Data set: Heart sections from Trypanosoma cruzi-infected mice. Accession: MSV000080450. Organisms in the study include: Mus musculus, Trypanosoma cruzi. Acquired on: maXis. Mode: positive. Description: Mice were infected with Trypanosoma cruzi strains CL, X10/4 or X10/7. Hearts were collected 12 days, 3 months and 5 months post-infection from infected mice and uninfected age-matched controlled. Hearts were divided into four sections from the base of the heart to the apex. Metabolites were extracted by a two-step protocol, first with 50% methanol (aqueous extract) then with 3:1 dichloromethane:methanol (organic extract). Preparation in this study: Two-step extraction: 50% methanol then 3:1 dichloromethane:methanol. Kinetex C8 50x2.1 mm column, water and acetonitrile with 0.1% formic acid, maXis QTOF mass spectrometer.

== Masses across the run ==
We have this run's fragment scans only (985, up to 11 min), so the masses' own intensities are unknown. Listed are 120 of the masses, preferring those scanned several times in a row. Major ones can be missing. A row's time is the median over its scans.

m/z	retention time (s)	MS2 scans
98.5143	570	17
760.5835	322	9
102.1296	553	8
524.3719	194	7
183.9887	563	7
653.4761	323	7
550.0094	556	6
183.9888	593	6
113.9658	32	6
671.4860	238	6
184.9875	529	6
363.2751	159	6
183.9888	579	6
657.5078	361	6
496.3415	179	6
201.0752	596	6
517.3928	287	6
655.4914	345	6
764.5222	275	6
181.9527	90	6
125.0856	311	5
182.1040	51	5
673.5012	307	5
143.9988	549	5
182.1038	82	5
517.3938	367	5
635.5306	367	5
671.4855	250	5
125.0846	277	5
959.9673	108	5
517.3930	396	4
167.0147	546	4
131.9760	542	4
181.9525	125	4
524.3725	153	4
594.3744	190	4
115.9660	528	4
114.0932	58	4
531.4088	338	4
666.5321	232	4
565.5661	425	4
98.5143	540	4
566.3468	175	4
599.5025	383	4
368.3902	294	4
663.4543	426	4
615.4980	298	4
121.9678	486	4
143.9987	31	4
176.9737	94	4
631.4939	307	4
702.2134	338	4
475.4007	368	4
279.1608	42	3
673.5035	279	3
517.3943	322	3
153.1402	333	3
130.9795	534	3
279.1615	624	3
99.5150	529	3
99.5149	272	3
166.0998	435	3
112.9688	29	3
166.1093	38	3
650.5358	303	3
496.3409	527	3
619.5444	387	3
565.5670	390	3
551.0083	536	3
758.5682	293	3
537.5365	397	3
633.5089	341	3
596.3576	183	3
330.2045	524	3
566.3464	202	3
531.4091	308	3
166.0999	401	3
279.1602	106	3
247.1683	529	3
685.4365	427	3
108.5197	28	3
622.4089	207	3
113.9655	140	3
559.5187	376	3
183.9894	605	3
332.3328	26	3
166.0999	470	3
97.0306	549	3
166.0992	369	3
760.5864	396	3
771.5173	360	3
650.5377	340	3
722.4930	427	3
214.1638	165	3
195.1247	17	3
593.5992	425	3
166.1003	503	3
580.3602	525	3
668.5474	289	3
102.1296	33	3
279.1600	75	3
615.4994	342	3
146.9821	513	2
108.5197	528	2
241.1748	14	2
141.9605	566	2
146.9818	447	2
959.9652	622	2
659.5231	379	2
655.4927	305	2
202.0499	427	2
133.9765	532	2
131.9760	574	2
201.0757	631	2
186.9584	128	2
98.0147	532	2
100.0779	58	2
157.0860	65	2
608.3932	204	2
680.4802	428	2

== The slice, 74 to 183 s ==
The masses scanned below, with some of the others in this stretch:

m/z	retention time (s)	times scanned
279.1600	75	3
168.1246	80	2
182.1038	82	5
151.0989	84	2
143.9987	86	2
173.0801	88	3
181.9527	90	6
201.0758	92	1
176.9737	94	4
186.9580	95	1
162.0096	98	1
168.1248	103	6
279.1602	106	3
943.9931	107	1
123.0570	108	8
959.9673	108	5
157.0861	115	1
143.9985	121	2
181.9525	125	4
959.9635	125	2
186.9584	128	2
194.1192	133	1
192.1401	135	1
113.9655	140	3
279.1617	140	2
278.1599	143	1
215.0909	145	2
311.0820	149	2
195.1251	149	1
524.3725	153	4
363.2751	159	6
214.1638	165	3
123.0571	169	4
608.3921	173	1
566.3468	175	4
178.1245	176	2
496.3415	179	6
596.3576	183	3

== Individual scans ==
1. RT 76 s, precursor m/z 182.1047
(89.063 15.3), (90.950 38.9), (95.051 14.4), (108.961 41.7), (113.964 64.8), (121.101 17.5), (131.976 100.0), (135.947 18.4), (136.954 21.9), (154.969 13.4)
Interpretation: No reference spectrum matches. Formula: undetermined.

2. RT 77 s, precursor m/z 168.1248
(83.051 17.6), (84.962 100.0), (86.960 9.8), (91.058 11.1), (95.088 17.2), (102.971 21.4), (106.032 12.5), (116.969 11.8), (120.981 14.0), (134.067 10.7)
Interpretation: Composition C6H18NO4+; not identified further. This scan alone may not settle the call. Some main peaks are unassigned, so the spectrum may be mixed.

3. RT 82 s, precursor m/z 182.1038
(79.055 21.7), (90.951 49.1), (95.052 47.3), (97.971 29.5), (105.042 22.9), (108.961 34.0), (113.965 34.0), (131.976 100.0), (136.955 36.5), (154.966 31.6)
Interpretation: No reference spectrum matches. Formula: undetermined.

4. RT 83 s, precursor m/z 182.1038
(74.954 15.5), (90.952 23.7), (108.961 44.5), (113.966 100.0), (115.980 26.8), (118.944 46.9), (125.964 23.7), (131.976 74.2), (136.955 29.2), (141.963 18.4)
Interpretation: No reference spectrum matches. Formula: undetermined.

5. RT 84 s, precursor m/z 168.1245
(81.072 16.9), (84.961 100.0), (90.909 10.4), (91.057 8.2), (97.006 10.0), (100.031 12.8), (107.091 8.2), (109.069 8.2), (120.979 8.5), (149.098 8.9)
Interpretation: Composition C6H18NO4+; not identified further. This scan alone may not settle the call. Some main peaks are unassigned, so the spectrum may be mixed.

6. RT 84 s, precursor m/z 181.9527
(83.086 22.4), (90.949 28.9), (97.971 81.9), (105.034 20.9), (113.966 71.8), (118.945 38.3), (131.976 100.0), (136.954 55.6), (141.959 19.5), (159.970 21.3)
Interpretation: Likely inorganic or metal-containing ion. This scan alone may not settle the call.

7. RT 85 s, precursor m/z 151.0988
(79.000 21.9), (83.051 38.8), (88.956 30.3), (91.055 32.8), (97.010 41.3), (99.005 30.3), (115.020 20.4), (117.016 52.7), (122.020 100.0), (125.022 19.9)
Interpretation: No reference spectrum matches. Formula: undetermined. Low-mass fragments fit 91.055 C7H7+.

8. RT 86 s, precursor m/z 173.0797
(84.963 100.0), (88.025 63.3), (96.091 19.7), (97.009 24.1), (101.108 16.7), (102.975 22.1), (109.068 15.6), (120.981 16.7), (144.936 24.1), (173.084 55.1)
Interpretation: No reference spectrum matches. Formula: undetermined.

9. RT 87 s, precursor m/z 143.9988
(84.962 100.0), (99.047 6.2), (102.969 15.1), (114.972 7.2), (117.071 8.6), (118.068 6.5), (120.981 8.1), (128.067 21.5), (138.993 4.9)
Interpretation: Likely inorganic or metal-containing ion.

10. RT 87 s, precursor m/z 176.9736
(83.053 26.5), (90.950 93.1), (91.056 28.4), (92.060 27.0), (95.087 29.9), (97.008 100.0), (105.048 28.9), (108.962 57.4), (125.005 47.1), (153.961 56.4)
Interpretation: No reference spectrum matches. Formula: undetermined. Mass differences fit HPO3 to 97.008.

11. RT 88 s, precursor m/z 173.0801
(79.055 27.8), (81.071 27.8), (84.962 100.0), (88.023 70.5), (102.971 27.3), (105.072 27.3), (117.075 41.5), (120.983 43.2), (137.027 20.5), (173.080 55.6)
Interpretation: Ion formula probably C8H13O4+. This scan alone may not settle the call. Some main peaks are unassigned, so the spectrum may be mixed.

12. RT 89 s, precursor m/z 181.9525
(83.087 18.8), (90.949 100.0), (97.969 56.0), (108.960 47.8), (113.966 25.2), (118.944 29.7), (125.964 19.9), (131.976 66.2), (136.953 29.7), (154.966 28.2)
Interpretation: Likely inorganic or metal-containing ion. This scan alone may not settle the call.

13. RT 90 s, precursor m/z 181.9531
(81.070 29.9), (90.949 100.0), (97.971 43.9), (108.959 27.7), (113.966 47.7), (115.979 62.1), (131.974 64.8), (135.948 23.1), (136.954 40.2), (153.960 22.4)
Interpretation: Likely inorganic or metal-containing ion. This scan alone may not settle the call.

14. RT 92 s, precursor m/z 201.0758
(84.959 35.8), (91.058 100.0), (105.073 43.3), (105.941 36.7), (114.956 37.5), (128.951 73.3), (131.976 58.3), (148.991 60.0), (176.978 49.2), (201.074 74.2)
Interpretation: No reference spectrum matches. Formula: undetermined.

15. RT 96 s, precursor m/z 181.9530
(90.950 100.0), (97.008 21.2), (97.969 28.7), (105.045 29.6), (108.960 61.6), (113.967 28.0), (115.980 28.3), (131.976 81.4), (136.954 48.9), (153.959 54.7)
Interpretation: Likely inorganic or metal-containing ion. This scan alone may not settle the call.

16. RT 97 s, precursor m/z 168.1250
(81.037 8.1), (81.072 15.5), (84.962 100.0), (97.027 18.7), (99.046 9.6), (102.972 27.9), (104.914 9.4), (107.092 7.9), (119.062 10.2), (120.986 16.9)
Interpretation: Composition C6H18NO4+; not identified further. This scan alone may not settle the call. Some main peaks are unassigned, so the spectrum may be mixed.

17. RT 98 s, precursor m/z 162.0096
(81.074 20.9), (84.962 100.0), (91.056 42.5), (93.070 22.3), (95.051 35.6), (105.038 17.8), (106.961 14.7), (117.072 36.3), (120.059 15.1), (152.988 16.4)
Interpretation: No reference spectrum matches. Formula: undetermined. Low-mass fragments fit 95.051 C6H7O+.

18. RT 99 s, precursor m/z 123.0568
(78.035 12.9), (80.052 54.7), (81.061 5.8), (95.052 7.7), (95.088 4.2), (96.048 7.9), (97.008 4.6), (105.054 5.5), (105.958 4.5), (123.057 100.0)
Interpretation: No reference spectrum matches. Formula: undetermined. Mass differences fit HNCO to 80.052, CH3NO to 78.035.

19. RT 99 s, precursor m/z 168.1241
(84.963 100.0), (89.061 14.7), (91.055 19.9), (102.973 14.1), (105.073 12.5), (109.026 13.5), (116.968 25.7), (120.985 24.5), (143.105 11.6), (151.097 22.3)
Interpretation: Composition C6H18NO4+; not identified further. This scan alone may not settle the call. Some main peaks are unassigned, so the spectrum may be mixed.

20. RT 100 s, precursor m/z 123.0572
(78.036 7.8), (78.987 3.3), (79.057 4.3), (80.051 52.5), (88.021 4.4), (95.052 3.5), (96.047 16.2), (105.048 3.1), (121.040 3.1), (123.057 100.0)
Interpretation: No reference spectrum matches. Formula: undetermined. Mass differences fit HCN to 96.047, HNCO to 80.051, CH3NO to 78.036.

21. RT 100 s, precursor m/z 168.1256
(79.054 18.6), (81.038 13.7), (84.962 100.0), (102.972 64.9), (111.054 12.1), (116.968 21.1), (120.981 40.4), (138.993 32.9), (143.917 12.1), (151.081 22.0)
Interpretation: Likely inorganic or metal-containing ion. This scan alone may not settle the call.

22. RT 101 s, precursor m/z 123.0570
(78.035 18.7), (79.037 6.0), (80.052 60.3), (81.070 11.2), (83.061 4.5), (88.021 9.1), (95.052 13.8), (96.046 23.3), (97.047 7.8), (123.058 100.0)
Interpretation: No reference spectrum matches. Formula: undetermined. Mass differences fit HCN to 96.046, H2O + NH3 to 88.021, HNCO to 80.052, CH3NO to 78.035. Low-mass fragments fit 83.061 C4H7N2+, 78.035 C5H4N+.

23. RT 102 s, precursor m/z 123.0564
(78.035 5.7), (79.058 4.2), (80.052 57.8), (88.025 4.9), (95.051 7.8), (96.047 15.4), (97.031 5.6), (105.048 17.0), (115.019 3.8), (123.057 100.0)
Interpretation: Composition C6H7N2O+; not identified further. This scan alone may not settle the call.

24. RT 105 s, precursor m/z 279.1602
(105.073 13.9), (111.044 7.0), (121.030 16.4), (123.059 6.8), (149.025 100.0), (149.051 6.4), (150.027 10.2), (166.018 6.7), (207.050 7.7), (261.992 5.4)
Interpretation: Peaks explained: 149.025 C8H5O3+, 121.030 C7H5O2+, 111.044 C6H7O2+. C16H23O4+; most likely C16H22O4 as [M+H]+. No structure assigned. Class: Benzene and substituted derivatives.
Chance of each structure for C16H22O4 [M+H]+: Butyl isobutyl phthalate, CCCCOC(=O)c1ccccc1C(=O)OCC(C)C 0.05 | Dibutyl phthalate, CCCCOC(=O)c1ccccc1C(=O)OCCCC 0.04 | Octyl hydrogen phthalate, CCCCCCCCOC(=O)c1ccccc1C(=O)O 0.03 | not listed 0.88

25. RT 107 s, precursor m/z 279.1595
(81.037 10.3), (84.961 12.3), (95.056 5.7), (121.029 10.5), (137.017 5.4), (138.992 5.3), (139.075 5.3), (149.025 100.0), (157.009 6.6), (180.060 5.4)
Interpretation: Fragment formulas: 149.025 C8H5O3+, 139.075 C8H11O2+, 121.029 C7H5O2+. C16H23O4+; most likely C16H22O4 as [M+H]+. No structure assigned. Class: Benzene and substituted derivatives.

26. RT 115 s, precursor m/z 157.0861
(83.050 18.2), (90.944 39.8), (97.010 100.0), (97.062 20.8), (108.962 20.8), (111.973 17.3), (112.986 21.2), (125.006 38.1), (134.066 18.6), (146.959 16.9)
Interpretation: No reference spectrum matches. Formula: undetermined. Low-mass fragments fit 83.050 C5H7O+.

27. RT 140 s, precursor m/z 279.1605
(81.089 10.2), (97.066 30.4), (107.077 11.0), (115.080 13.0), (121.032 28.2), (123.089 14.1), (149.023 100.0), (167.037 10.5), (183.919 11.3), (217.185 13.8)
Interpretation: Assigned product ions: 149.023 C8H5O3+, 97.066 C6H9O+. C16H23O4+; most likely C16H22O4 as [M+H]+. No structure assigned. Class: Benzene and substituted derivatives.
Chance of each structure for C16H22O4 [M+H]+: Dibutyl terephthalate, CCCCOC(=O)c1ccc(C(=O)OCCCC)cc1 0.04 | Octyl hydrogen phthalate, CCCCCCCCOC(=O)c1ccccc1C(=O)O 0.03 | Diisobutyl phthalate, CC(C)COC(=O)c1ccccc1C(=O)OCC(C)C 0.03 | not listed 0.90

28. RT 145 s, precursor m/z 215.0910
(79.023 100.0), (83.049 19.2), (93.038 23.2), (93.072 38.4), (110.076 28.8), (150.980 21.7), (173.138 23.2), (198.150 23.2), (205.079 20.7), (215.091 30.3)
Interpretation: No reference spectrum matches. Formula: undetermined. Mass differences fit C5H8O4 to 83.049.

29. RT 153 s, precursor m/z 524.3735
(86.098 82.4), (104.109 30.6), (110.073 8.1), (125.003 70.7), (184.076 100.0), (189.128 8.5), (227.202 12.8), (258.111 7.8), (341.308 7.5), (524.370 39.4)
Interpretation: Composition C26H55NO7P+; not identified further. Class: Glycerophospholipids.

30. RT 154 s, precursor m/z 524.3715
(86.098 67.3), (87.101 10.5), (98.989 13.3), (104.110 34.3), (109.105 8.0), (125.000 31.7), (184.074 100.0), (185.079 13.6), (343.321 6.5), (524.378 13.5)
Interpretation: Assigned ions: 125.000 C2H6O4P+, 86.098 C5H12N+. Composition C26H55NO7P+; not identified further. Class: Glycerophospholipids.

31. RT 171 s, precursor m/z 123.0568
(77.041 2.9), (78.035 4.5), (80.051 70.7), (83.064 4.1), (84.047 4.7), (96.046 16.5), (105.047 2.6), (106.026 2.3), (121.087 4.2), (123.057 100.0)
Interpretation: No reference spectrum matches. Formula: undetermined. Mass differences fit HCN to 96.046, HNCO to 80.051. Low-mass fragments fit 80.051 C5H6N+.

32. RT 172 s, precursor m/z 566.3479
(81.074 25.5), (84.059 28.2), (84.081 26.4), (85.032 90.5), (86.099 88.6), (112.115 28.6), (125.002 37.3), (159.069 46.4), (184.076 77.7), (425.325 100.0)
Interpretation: Composition C27H53NO9P+; not identified further. This scan alone may not settle the call. Some main peaks are unassigned, so the spectrum may be mixed.

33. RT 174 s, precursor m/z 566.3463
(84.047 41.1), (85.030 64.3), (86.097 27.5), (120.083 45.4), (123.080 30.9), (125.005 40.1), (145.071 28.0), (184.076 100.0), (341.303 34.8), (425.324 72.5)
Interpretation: Composition C27H53NO9P+; not identified further. Class: Glycerophospholipids. This scan alone may not settle the call.

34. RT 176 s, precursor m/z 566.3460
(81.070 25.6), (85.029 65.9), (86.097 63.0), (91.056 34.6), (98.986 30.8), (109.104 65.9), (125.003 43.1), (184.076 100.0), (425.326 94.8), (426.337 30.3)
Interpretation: Composition C27H53NO9P+; not identified further. Class: Glycerophospholipids. This scan alone may not settle the call.

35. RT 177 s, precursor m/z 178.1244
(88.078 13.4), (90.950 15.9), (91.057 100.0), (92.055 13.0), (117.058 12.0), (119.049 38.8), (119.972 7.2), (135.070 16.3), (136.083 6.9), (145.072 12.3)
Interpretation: Ion formula probably C11H16NO+. This scan alone may not settle the call. Some main peaks are unassigned, so the spectrum may be mixed.

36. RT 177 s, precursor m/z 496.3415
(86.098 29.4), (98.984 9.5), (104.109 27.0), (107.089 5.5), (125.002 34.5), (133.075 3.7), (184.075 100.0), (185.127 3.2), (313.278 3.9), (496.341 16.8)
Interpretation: Characteristic ions: 104.109 choline. Level 3: C24H51NO7P | [M]+ | LPC 16:0 or isomer. Compound class: lysophosphatidylcholine.

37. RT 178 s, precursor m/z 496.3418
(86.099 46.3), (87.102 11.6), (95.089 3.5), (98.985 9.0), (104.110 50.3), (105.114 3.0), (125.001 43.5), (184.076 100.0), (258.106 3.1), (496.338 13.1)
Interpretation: Composition C24H51NO7P+; not identified further. Class: Glycerophospholipids. This scan alone may not settle the call.

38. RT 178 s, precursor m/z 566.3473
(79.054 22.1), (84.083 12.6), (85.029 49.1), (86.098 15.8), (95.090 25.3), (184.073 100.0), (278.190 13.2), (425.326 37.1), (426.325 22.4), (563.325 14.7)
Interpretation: Composition C27H53NO9P+; not identified further. Class: Glycerophospholipids. This scan alone may not settle the call.

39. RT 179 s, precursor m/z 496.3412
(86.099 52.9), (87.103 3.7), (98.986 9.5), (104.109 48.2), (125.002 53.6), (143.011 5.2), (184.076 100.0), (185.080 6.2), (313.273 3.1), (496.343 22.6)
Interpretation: The precursor loses C5H14NO4P (phosphocholine) to 313.273. Lipid LPC 16:0 (C24H51NO7P, [M]+), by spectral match. Branching and the place of the chain on the backbone are not determined. Class: lysophosphatidylcholine.

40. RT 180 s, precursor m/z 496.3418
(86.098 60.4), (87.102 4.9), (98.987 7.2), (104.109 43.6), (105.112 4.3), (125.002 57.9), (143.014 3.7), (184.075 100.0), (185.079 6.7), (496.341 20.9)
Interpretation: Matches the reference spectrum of LPC 16:0: C24H51NO7P, ion [M]+. Belongs to lysophosphatidylcholine.

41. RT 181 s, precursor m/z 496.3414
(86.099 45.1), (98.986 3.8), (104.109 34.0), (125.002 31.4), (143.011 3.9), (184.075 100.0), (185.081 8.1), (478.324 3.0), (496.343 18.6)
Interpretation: C24H51NO7P, seen as [M]+: LPC 16:0. Branching and the place of the chain on the backbone are not determined. Class: lysophosphatidylcholine.

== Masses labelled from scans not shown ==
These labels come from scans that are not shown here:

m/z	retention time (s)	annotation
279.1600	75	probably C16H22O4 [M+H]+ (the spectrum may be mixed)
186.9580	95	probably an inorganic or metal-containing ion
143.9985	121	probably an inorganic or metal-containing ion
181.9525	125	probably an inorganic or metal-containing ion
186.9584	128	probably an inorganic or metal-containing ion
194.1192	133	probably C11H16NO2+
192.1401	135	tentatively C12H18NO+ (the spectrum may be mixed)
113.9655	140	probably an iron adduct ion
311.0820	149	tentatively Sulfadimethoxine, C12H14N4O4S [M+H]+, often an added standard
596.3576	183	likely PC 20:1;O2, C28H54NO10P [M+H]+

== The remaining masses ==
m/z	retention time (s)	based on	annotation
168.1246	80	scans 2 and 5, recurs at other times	probably C6H18NO4+ (the spectrum may be mixed) (perhaps background, or a peak's tail)
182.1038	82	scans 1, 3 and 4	not assigned
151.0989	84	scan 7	not assigned
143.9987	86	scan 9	probably an inorganic or metal-containing ion
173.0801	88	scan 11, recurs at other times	tentatively C8H13O4+ (the spectrum may be mixed) (perhaps background, or a peak's tail)
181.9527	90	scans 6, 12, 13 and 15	probably an inorganic or metal-containing ion
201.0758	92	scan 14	not assigned
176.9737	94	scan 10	not assigned
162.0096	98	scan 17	not assigned
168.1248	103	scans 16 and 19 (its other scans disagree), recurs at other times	probably C6H18NO4+ (the spectrum may be mixed) (perhaps background, or a peak's tail)
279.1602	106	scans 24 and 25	probably C16H22O4 [M+H]+
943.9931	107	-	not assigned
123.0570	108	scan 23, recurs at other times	probably C6H7N2O+ (perhaps background, or a peak's tail)
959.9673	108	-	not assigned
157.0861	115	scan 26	not assigned
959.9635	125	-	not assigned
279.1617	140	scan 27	probably C16H22O4 [M+H]+
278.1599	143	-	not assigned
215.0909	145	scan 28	not assigned
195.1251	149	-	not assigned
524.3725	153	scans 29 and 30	C26H55NO7P+
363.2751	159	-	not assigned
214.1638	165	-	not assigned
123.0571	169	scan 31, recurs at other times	not assigned (perhaps background, or a peak's tail)
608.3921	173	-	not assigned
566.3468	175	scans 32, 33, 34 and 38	probably C27H53NO9P+ (the spectrum may be mixed)
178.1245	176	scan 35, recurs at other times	tentatively C11H16NO+ (the spectrum may be mixed) (perhaps background, or a peak's tail)
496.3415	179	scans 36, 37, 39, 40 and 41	putatively LPC 16:0, C24H51NO7P [M]+